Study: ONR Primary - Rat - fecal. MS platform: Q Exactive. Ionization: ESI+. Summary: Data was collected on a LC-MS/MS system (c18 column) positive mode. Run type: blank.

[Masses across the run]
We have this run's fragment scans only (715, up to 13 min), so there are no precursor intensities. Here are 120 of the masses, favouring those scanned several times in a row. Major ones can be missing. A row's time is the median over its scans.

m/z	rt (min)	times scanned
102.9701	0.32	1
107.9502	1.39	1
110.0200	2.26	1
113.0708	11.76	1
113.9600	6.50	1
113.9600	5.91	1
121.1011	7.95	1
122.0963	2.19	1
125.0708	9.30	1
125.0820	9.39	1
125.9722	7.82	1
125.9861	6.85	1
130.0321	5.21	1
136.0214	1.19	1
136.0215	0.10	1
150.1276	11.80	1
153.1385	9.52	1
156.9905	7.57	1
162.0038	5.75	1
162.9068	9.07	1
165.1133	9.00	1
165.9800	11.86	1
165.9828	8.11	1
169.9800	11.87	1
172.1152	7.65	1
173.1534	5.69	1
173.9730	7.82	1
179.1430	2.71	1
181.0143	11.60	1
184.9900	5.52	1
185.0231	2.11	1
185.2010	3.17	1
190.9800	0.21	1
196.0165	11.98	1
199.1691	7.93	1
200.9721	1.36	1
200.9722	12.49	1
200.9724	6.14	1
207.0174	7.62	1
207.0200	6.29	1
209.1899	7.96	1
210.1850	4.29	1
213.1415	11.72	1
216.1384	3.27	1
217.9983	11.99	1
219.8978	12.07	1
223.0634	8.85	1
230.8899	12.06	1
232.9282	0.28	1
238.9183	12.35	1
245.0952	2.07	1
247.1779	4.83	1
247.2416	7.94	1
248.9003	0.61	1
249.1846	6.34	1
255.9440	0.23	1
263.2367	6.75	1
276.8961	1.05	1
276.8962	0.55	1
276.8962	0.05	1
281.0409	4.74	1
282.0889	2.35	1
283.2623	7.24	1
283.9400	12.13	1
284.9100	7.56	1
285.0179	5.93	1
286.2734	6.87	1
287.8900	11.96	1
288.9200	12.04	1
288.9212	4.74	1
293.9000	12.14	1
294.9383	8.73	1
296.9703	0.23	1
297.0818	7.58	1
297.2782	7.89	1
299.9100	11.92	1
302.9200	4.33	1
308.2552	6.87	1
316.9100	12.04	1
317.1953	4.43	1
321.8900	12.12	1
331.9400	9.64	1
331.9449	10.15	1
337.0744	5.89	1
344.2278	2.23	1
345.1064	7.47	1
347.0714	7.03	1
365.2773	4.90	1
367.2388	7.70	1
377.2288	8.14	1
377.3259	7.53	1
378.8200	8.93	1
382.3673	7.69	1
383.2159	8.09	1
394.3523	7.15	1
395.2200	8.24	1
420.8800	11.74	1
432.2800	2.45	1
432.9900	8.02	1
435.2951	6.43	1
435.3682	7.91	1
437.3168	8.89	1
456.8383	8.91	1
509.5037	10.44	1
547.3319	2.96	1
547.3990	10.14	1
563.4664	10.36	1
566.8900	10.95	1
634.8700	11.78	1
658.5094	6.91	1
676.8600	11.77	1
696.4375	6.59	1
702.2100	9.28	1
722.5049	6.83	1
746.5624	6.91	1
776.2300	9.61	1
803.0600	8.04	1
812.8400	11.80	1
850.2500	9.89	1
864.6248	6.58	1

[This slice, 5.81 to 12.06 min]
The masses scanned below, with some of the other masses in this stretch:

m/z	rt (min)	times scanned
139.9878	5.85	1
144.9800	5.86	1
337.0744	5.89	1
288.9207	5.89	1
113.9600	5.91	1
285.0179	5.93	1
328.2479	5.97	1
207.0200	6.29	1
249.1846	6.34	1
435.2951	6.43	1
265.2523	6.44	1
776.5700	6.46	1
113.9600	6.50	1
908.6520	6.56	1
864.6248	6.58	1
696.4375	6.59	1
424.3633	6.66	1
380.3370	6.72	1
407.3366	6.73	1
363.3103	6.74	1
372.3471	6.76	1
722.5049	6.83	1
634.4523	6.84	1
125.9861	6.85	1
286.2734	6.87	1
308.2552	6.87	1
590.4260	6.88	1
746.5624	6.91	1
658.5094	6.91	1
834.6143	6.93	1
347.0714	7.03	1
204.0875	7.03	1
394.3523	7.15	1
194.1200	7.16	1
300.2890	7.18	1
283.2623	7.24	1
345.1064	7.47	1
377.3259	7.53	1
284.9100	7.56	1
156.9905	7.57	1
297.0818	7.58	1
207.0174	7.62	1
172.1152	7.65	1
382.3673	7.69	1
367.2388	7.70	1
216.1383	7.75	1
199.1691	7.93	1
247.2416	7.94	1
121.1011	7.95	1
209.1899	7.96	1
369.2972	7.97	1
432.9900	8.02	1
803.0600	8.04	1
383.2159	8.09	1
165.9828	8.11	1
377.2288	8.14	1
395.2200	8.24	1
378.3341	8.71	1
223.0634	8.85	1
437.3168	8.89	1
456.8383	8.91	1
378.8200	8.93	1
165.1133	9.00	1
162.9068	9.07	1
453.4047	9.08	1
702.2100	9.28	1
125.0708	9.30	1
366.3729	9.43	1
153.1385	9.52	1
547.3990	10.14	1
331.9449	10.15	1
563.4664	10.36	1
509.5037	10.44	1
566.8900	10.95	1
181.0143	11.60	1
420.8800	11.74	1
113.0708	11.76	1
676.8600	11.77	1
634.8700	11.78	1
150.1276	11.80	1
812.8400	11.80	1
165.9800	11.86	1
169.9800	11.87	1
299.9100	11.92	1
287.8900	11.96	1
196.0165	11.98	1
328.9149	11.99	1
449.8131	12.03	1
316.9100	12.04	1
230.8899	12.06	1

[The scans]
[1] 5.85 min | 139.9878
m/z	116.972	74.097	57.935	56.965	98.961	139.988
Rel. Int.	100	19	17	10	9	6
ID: Likely inorganic or metal-containing ion. This scan alone may not settle the call. Estimated probability 0.78.

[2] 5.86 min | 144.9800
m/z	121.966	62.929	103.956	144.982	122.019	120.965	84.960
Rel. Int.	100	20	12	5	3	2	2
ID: Likely inorganic or metal-containing ion. Estimated probability 0.80.

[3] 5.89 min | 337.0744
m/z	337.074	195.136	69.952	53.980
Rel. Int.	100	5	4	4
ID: Likely siloxane background ion. This scan alone may not settle the call. Estimated probability 0.93.

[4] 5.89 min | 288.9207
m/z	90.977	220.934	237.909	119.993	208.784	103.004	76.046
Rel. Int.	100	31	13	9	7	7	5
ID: Likely inorganic or metal-containing ion. Estimated probability 0.80.

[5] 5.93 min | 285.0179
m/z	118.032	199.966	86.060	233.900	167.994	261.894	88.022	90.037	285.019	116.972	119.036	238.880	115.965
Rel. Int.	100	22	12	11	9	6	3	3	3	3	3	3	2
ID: Putatively 2-(Morpholinodithio)benzothiazole (C11H12N2OS3, [M+H]+): c1(SSN2CCOCC2)nc2ccccc2s1.
Assigned peaks:
- 86.060 = C4H8NO+ (piece *N1CCOCC1)
- 88.022 = C3H6NS+
- 90.037 = C3H8NS+
- 118.032 = C4H8NOS+ (piece *SN1CCOCC1)
- 167.994 = C7H6NS2+ (piece *Sc1nc2ccccc2s1)
- 199.966 = C7H6NS3+ (piece *SSc1nc2ccccc2s1)
- 285.019 = precursor

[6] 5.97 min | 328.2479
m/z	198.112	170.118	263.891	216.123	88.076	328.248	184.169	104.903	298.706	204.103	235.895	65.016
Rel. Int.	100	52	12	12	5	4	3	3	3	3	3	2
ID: Likely formula C18H33NO4 ([M+H]+, ion C18H34NO4+). Estimated probability 0.93.
Assigned peaks:
- 88.076 = C4H10NO+
- 170.118 = C9H16NO2+
- 198.112 = C10H16NO3+
- 216.123 = C10H18NO4+
- 328.248 = precursor

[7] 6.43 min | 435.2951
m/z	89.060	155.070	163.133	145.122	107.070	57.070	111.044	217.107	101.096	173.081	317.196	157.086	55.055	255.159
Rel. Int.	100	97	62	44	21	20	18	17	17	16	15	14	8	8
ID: Bis[2-(2-butoxyethoxy)ethyl] hexandioate, C22H42O8, [M+H]+, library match (level 2). SMILES CCCCOCCOCCOC(=O)CCCCC(=O)OCCOCCOCCCC.
Assigned peaks:
- 55.055 = C4H7+
- 57.070 = C4H9+ (piece *CCCC)
- 89.060 = C4H9O2+
- 101.096 = C6H13O+ (piece *CCOCCCC)
- 107.070 = C4H11O3+
- 111.044 = C6H7O2+
- 145.122 = C8H17O2+ (piece *CCOCCOCCCC)
- 155.070 = C8H11O3+
- 157.086 = C8H13O3+
- 163.133 = C8H19O3+ (piece *OCCOCCOCCCC)
- 173.081 = C8H13O4+
- 217.107 = C10H17O5+
- 317.196 = C16H29O6+ (piece *CCOC(=O)CCCCC(=O)OCCOCCOCCCC)

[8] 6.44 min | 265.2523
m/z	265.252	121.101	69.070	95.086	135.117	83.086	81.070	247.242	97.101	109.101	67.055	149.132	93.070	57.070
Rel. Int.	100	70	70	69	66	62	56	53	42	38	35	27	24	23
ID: The ion is C18H33O+. Estimated probability 1.00. Class: Fatty Acyls.
Assigned peaks:
- 57.070 = C4H9+
- 67.055 = C5H7+
- 69.070 = C5H9+
- 81.070 = C6H9+
- 83.086 = C6H11+
- 93.070 = C7H9+
- 95.086 = C7H11+
- 97.101 = C7H13+
- 109.101 = C8H13+
- 121.101 = C9H13+
- 135.117 = C10H15+
- 149.132 = C11H17+
- 247.242 = C18H31+ (H2O lost)
- 265.252 = precursor

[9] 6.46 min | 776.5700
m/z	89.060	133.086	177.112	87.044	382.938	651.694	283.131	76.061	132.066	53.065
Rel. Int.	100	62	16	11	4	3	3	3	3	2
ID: Ion formula probably C38H82NO14+. Estimated probability 0.50.
Possible structures for C38H78O14 [M+NH4]+ (probability):
- 42% CCCCCCCCCCCCOCCOCCOCCOCCOCCOCCOCCOCCOCCOCCOCCOCCOCCO
- 58% not listed
Assigned peaks:
- 87.044 = C4H7O2+
- 89.060 = C4H9O2+
- 133.086 = C6H13O3+
- 177.112 = C8H17O4+

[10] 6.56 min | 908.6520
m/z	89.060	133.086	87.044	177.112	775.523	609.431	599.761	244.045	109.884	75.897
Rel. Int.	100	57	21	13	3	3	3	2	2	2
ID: Likely formula C44H90O17 ([M+NH4]+, ion C44H94NO17+). Estimated probability 0.93. Class: Organooxygen compounds.
Assigned peaks:
- 87.044 = C4H7O2+
- 89.060 = C4H9O2+
- 133.086 = C6H13O3+
- 177.112 = C8H17O4+

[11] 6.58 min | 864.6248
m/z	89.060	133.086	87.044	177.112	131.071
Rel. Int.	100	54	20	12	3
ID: Likely formula C42H86O16 ([M+NH4]+, ion C42H90NO16+). Estimated probability 0.89. Class: Organooxygen compounds.
Assigned peaks:
- 87.044 = C4H7O2+
- 89.060 = C4H9O2+
- 133.086 = C6H13O3+
- 177.112 = C8H17O4+

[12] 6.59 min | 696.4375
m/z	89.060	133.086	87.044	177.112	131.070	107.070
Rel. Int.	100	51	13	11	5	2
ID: Likely HO-PEG15-OH, OCCOCCOCCOCCOCCOCCOCCOCCOCCOCCOCCOCCOCCOCCOCCO (C30H62O16, [M+NH4]+). Estimated probability 0.89. Class: Organooxygen compounds.
Possible structures for C30H62O16 [M+NH4]+ (probability):
- 89% HO-PEG15-OH, OCCOCCOCCOCCOCCOCCOCCOCCOCCOCCOCCOCCOCCOCCOCCO
- 11% not listed
Assigned peaks:
- 87.044 = C4H7O2+
- 89.060 = C4H9O2+ (piece *CCOCCO)
- 131.070 = C6H11O3+
- 133.086 = C6H13O3+ (piece *CCOCCOCCO)
- 177.112 = C8H17O4+ (piece *CCOCCOCCOCCO)

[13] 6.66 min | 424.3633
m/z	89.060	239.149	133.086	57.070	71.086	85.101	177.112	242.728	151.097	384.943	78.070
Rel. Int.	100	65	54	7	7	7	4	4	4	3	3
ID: Likely Laureth-5, CCCCCCCCCCCCOCCOCCOCCOCCOCCO or a close isomer (C22H46O6, [M+NH4]+). Estimated probability 0.77. Class: Organooxygen compounds.
Possible structures for C22H46O6 [M+NH4]+ (probability):
- 48% Laureth-5, CCCCCCCCCCCCOCCOCCOCCOCCOCCO
- 17% CCCCCCCCCCC(C)OCCOCCOCCOCCOCCO
- 9% CCCCCCCCCC(CC)OCCOCCOCCOCCOCCO
- 4% CCCCCCCC(CCCC)OCCOCCOCCOCCOCCO
- 22% not listed
Assigned peaks:
- 57.070 = C4H9+
- 71.086 = C5H11+
- 85.101 = C6H13+
- 239.149 = C10H23O6+

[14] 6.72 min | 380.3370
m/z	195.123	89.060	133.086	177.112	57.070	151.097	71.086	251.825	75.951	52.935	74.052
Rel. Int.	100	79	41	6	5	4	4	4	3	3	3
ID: Tentatively 3,6,9,12-Tetraoxatetracosan-1-ol, CCCCCCCCCCCCOCCOCCOCCOCCO or a related isomer (C20H42O5, [M+NH4]+). Estimated probability 0.69. Class: Organooxygen compounds.
Assigned peaks:
- 57.070 = C4H9+
- 151.097 = C6H15O4+
- 195.123 = C8H19O5+

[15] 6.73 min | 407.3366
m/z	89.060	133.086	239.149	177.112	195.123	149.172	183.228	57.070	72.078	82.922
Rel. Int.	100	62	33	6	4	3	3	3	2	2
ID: Comes out with scan 13, and together they fit one molecule, C22H46O6, as [M+NH4]+ there and [M+H]+ here. Tentative: Laureth-5 (C22H46O6, [M+H]+), CCCCCCCCCCCCOCCOCCOCCOCCOCCO, or a close isomer. Chain isomers are possible. Class: Organic oxygen compounds / Organooxygen compounds.
Assigned peaks:
- 57.070 = C4H9+
- 195.123 = C8H19O5+
- 239.149 = C10H23O6+

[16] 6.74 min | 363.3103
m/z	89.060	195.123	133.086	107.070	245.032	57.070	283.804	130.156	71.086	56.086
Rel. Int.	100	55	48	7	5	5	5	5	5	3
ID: Elutes with scan 14, and together they fit one molecule, C20H42O5, as [M+NH4]+ there and [M+H]+ here. The ion is then C20H43O5+.
Assigned peaks:
- 57.070 = C4H9+
- 71.086 = C5H11+
- 107.070 = C4H11O3+
- 195.123 = C8H19O5+

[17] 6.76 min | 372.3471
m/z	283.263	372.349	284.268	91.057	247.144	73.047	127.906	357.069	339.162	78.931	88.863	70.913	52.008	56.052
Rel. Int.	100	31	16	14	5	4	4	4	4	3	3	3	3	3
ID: The ion is C22H46NO3+. This scan alone may not settle the call. Estimated probability 0.96.
Assigned peaks:
- 283.263 = C18H35O2+ (C4H11NO lost)
- 372.349 = precursor

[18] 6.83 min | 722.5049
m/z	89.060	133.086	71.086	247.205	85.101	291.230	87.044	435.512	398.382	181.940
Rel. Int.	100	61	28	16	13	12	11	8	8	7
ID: Tentatively CCCCCCCCCc1ccc(OCCOCCOCCOCCOCCOCCOCCOCCOCCOCCOCCO)cc1 or a related isomer (C37H68O12, [M+NH4]+). Estimated probability 0.52. Class: Phenol ethers.
Possible structures for C37H68O12 [M+NH4]+ (probability):
- 37% CCCCCCCCCc1ccc(OCCOCCOCCOCCOCCOCCOCCOCCOCCOCCOCCO)cc1
- 11% CCCCCCC(C)(C)c1ccc(OCCOCCOCCOCCOCCOCCOCCOCCOCCOCCOCCO)cc1
- 6% CCC(C)CCC(CC)c1ccc(OCCOCCOCCOCCOCCOCCOCCOCCOCCOCCOCCO)cc1
- 46% not listed
Assigned peaks:
- 71.086 = C5H11+
- 85.101 = C6H13+
- 87.044 = C4H7O2+
- 89.060 = C4H9O2+
- 133.086 = C6H13O3+
- 247.205 = C17H27O+

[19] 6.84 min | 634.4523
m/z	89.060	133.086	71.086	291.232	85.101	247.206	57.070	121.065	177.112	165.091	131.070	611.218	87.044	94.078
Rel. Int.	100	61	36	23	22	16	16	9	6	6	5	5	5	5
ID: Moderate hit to Nonoxynol-9, CCCCCCCCCc1ccc(OCCOCCOCCOCCOCCOCCOCCOCCOCCO)cc1; C33H60O10 as [M+NH4]+. The formula is firmer than the structure.
Assigned peaks:
- 57.070 = C4H9+
- 71.086 = C5H11+
- 85.101 = C6H13+
- 87.044 = C4H7O2+
- 89.060 = C4H9O2+
- 121.065 = C8H9O+
- 131.070 = C6H11O3+
- 133.086 = C6H13O3+
- 165.091 = C10H13O2+
- 177.112 = C8H17O4+
- 247.206 = C17H27O+
- 291.232 = C19H31O2+

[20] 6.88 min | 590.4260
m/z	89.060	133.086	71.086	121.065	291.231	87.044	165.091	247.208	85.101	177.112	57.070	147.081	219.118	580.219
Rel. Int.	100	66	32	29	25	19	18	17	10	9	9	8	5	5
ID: Tentatively CCCCCCCCCc1ccc(OCCOCCOCCOCCOCCOCCOCCOCCO)cc1 or a related isomer (C31H56O9, [M+NH4]+). Estimated probability 0.53. Class: Phenol ethers.
Possible structures for C31H56O9 [M+NH4]+ (probability):
- 42% CCCCCCCCCc1ccc(OCCOCCOCCOCCOCCOCCOCCOCCO)cc1
- 7% CCCCCCC(C)(C)c1ccc(OCCOCCOCCOCCOCCOCCOCCOCCO)cc1
- 3% CCC(C)CCC(CC)c1ccc(OCCOCCOCCOCCOCCOCCOCCOCCO)cc1
- 48% not listed
Assigned peaks:
- 57.070 = C4H9+
- 71.086 = C5H11+
- 85.101 = C6H13+
- 87.044 = C4H7O2+
- 121.065 = C8H9O+
- 147.081 = C10H11O+
- 165.091 = C10H13O2+
- 219.118 = C17H15+
- 291.231 = C19H31O2+

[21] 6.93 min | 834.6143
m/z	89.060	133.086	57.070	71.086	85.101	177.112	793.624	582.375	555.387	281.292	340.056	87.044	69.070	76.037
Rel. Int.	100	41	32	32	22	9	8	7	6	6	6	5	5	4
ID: Likely formula C41H84O15 ([M+NH4]+, ion C41H88NO15+). Estimated probability 0.81. Class: Organooxygen compounds.
Possible structures for C41H84O15 [M+NH4]+ (probability):
- 28% CCCCCCCCCCCCCOCCOCCOCCOCCOCCOCCOCCOCCOCCOCCOCCOCCOCCOCCO
- 6% CC(C)CCCCCCCCCCOCCOCCOCCOCCOCCOCCOCCOCCOCCOCCOCCOCCOCCOCCO
- 66% not listed
Assigned peaks:
- 57.070 = C4H9+
- 69.070 = C5H9+
- 71.086 = C5H11+
- 85.101 = C6H13+
- 87.044 = C4H7O2+
- 89.060 = C4H9O2+
- 133.086 = C6H13O3+
- 177.112 = C8H17O4+

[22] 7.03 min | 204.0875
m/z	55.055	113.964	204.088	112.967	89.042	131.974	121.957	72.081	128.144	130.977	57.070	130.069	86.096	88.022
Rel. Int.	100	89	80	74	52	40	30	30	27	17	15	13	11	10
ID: The ion is C9H18NS2+. This scan alone may not settle the call. Estimated probability 0.92.
Assigned peaks:
- 55.055 = C4H7+
- 57.070 = C4H9+
- 72.081 = C4H10N+
- 86.096 = C5H12N+
- 88.022 = C3H6NS+
- 89.042 = C4H9S+
- 128.144 = C8H18N+ (CS2 lost)
- 130.069 = C6H12NS+ (C3H6S lost)
- 204.088 = precursor

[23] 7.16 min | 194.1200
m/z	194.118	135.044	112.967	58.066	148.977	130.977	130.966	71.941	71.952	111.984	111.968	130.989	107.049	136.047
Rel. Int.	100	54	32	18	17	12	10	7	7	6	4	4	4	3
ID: Likely formula C11H15NO2 ([M+H]+, ion C11H16NO2+).

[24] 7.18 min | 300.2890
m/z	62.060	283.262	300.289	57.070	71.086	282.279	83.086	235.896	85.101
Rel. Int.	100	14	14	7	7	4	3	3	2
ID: [M+H]+, C18H37NO2, CCCCCCCCCCCCCCCC(=O)NCCO, Palmitoylethanolamide [level 2] In shorthand, NAE 16:0. Chain isomers are possible.
Assigned peaks:
- 57.070 = C4H9+
- 62.060 = C2H8NO+
- 71.086 = C5H11+
- 83.086 = C6H11+
- 85.101 = C6H13+
- 282.279 = C18H36NO+ (H2O lost)
- 283.262 = C18H35O2+ (NH3 lost)
- 300.289 = precursor

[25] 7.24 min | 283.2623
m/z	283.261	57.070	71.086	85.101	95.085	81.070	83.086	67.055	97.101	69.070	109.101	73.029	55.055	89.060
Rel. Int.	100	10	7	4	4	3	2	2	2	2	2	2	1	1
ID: Comes out with scan 24, and the two masses fit one molecule, C18H37NO2, as [M+H]+ there and [M+H-NH3]+ here. Going by this scan only: Candidate ion formulas, none certain: C18H35O2+ 0.79. If right, neutral C18H34O2, [M+H]+. If C18H35O2+: assigned product ions: 109.101 C8H13+, 97.101 C7H13+, 95.085 C7H11+, 85.101 C6H13+, 83.086 C6H11+, 81.070 C6H9+, 73.029 C3H5O2+, 71.086 C5H11+, 69.070 C5H9+, 67.055 C5H7+, 57.070 C4H9+, 55.055 C4H7+. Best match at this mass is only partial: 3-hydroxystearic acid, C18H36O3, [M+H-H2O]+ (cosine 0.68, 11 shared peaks).

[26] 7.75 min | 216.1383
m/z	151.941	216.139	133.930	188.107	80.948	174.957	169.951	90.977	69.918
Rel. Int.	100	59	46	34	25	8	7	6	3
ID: Likely inorganic or metal-containing ion. Estimated probability 0.80.

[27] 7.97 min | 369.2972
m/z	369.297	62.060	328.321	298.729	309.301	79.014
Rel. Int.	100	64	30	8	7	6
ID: The ion is C20H42NaO4+. Another ion of the same compound would help confirm this.

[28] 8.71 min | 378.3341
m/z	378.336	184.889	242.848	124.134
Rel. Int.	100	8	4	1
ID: The ion is C22H45NNaO2+. Another ion of the same compound would help confirm this.

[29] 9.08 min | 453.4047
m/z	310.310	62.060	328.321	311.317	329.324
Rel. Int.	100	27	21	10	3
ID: Candidate ion formulas, none certain: C27H53N2O3+ 0.79. If right, neutral C27H52N2O3, [M+H]+. If C27H53N2O3+: fragments: 328.321 C20H42NO2+, 310.310 C20H40NO+, 62.060 C2H8NO+. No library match.

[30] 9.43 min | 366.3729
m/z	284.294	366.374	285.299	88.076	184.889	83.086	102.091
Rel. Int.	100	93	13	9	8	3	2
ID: Likely N-cyclohexyloctadecanamide, CCCCCCCCCCCCCCCCCC(=O)NC1CCCCC1 or a close isomer (C24H47NO, [M+H]+). Estimated probability 0.78. Class: Fatty Acyls.
Assigned peaks:
- 88.076 = C4H10NO+
- 284.294 = C18H38NO+ (C6H10 lost)
- 366.374 = precursor

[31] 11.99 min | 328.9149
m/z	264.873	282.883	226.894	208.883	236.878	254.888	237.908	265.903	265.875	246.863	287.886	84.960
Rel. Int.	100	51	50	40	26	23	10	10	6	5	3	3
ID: Likely inorganic or metal-containing ion. Estimated probability 0.80.

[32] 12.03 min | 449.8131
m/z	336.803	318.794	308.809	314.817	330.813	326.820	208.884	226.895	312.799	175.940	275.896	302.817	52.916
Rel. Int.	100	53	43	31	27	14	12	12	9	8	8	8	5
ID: Likely inorganic or metal-containing ion. Estimated probability 0.80.

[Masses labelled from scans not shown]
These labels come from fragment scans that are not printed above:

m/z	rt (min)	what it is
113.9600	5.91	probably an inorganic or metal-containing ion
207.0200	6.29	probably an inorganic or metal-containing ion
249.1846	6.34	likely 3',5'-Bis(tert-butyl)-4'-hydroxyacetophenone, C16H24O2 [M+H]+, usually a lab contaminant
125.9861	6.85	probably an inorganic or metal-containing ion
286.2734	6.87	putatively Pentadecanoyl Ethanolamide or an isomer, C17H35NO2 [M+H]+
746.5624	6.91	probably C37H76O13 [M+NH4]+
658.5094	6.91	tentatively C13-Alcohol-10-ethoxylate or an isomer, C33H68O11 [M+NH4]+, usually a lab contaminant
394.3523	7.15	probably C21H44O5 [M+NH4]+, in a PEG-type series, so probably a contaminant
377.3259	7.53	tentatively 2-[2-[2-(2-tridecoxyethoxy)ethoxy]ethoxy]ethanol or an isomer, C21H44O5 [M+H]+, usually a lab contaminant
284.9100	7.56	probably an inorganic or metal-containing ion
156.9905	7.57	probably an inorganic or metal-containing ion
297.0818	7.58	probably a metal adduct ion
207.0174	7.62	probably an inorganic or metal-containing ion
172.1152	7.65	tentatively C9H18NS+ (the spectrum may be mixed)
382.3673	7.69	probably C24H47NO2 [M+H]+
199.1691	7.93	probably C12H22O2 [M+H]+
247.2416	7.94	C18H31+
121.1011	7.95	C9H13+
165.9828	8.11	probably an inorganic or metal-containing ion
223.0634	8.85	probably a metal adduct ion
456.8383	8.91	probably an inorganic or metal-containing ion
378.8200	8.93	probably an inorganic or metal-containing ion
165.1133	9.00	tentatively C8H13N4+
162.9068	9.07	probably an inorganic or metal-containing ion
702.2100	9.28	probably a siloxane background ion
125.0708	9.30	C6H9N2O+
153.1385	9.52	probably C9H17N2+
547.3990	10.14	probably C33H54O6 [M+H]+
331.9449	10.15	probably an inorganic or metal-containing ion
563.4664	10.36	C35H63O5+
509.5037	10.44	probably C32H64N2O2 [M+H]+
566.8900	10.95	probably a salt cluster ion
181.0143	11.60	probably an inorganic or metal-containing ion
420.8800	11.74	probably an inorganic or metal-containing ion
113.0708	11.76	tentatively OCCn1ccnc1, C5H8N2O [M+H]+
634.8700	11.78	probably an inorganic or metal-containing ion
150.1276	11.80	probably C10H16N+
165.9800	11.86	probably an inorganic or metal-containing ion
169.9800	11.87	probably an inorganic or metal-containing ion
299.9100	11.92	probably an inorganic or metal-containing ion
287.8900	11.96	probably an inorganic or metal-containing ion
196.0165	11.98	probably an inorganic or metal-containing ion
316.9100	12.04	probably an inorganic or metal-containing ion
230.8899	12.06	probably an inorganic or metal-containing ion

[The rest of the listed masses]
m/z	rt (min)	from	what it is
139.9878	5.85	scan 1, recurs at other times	probably an inorganic or metal-containing ion (perhaps background, or a peak's tail)
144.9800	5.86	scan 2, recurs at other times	probably an inorganic or metal-containing ion (perhaps background, or a peak's tail)
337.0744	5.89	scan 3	probably a siloxane background ion
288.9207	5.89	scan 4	probably an inorganic or metal-containing ion
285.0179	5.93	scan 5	putatively 2-(Morpholinodithio)benzothiazole, C11H12N2OS3 [M+H]+, usually a lab contaminant
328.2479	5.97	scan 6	probably C18H33NO4 [M+H]+
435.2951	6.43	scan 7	putatively Bis[2-(2-butoxyethoxy)ethyl] hexandioate, C22H42O8 [M+H]+, usually a lab contaminant
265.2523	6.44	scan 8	C18H33O+
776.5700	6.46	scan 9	tentatively C38H82NO14+
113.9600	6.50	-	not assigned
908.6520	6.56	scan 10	probably C44H90O17 [M+NH4]+
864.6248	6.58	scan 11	probably C42H86O16 [M+NH4]+
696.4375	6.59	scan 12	likely HO-PEG15-OH, C30H62O16 [M+NH4]+, usually a lab contaminant
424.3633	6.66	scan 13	likely Laureth-5 or an isomer, C22H46O6 [M+NH4]+, usually a lab contaminant
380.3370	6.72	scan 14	tentatively 3,6,9,12-Tetraoxatetracosan-1-ol or an isomer, C20H42O5 [M+NH4]+, usually a lab contaminant
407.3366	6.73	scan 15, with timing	probably [M+H]+ of the molecule that gives 424.3633 (likely Laureth-5 or an isomer), usually a lab contaminant
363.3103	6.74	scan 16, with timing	probably [M+H]+ of the molecule that gives 380.3370 (tentatively 3,6,9,12-Tetraoxatetracosan-1-ol or an isomer), usually a lab contaminant
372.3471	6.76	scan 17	probably C22H46NO3+
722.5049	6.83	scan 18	tentatively CCCCCCCCCc1ccc(OCCOCCOCCOCCOCCOCCOCCOCCOCCOCCOCCO)cc1 or an isomer, C37H68O12 [M+NH4]+, usually a lab contaminant
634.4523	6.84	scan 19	tentatively Nonoxynol-9 or an isomer, C33H60O10 [M+NH4]+, usually a lab contaminant
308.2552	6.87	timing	probably [M+Na]+ of the molecule that gives 286.2734 (putatively Pentadecanoyl Ethanolamide or an isomer)
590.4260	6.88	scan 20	tentatively CCCCCCCCCc1ccc(OCCOCCOCCOCCOCCOCCOCCOCCO)cc1 or an isomer, C31H56O9 [M+NH4]+, usually a lab contaminant
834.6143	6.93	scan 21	probably C41H84O15 [M+NH4]+
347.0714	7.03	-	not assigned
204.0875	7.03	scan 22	probably C9H18NS2+
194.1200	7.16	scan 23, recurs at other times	probably C11H15NO2 [M+H]+ (perhaps background, or a peak's tail)
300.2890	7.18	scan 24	putatively Palmitoylethanolamide or an isomer, C18H37NO2 [M+H]+
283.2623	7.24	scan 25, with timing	probably [M+H-NH3]+ of the molecule that gives 300.2890 (putatively Palmitoylethanolamide or an isomer)
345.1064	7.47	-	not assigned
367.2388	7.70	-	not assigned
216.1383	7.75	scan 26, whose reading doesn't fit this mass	not assigned
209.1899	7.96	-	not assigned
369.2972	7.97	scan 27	probably C20H42NaO4+
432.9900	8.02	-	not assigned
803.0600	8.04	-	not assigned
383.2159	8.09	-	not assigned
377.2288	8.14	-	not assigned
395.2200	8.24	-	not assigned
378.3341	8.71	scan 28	probably C22H45NNaO2+
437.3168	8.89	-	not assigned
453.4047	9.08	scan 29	not assigned
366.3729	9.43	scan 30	likely N-cyclohexyloctadecanamide or an isomer, C24H47NO [M+H]+, usually a lab contaminant
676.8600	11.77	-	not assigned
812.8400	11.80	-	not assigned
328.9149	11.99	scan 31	probably an inorganic or metal-containing ion
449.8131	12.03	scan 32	probably an inorganic or metal-containing ion

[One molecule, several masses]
- At 6.66 min, 2 masses probably come from one molecule, likely Laureth-5 or an isomer (C22H46O6), usually a lab contaminant: 424.3633 [M+NH4]+ and 407.3366 [M+H]+.
- At 6.72 min, 2 masses probably come from one molecule, tentatively 3,6,9,12-Tetraoxatetracosan-1-ol or an isomer (C20H42O5), usually a lab contaminant: 380.3370 [M+NH4]+ and 363.3103 [M+H]+.
- At 6.87 min, 2 masses probably come from one molecule, putatively Pentadecanoyl Ethanolamide or an isomer (C17H35NO2): 286.2734 [M+H]+ and 308.2552 [M+Na]+.
- At 7.18 min, 2 masses probably come from one molecule, putatively Palmitoylethanolamide or an isomer (C18H37NO2): 300.2890 [M+H]+ and 283.2623 [M+H-NH3]+.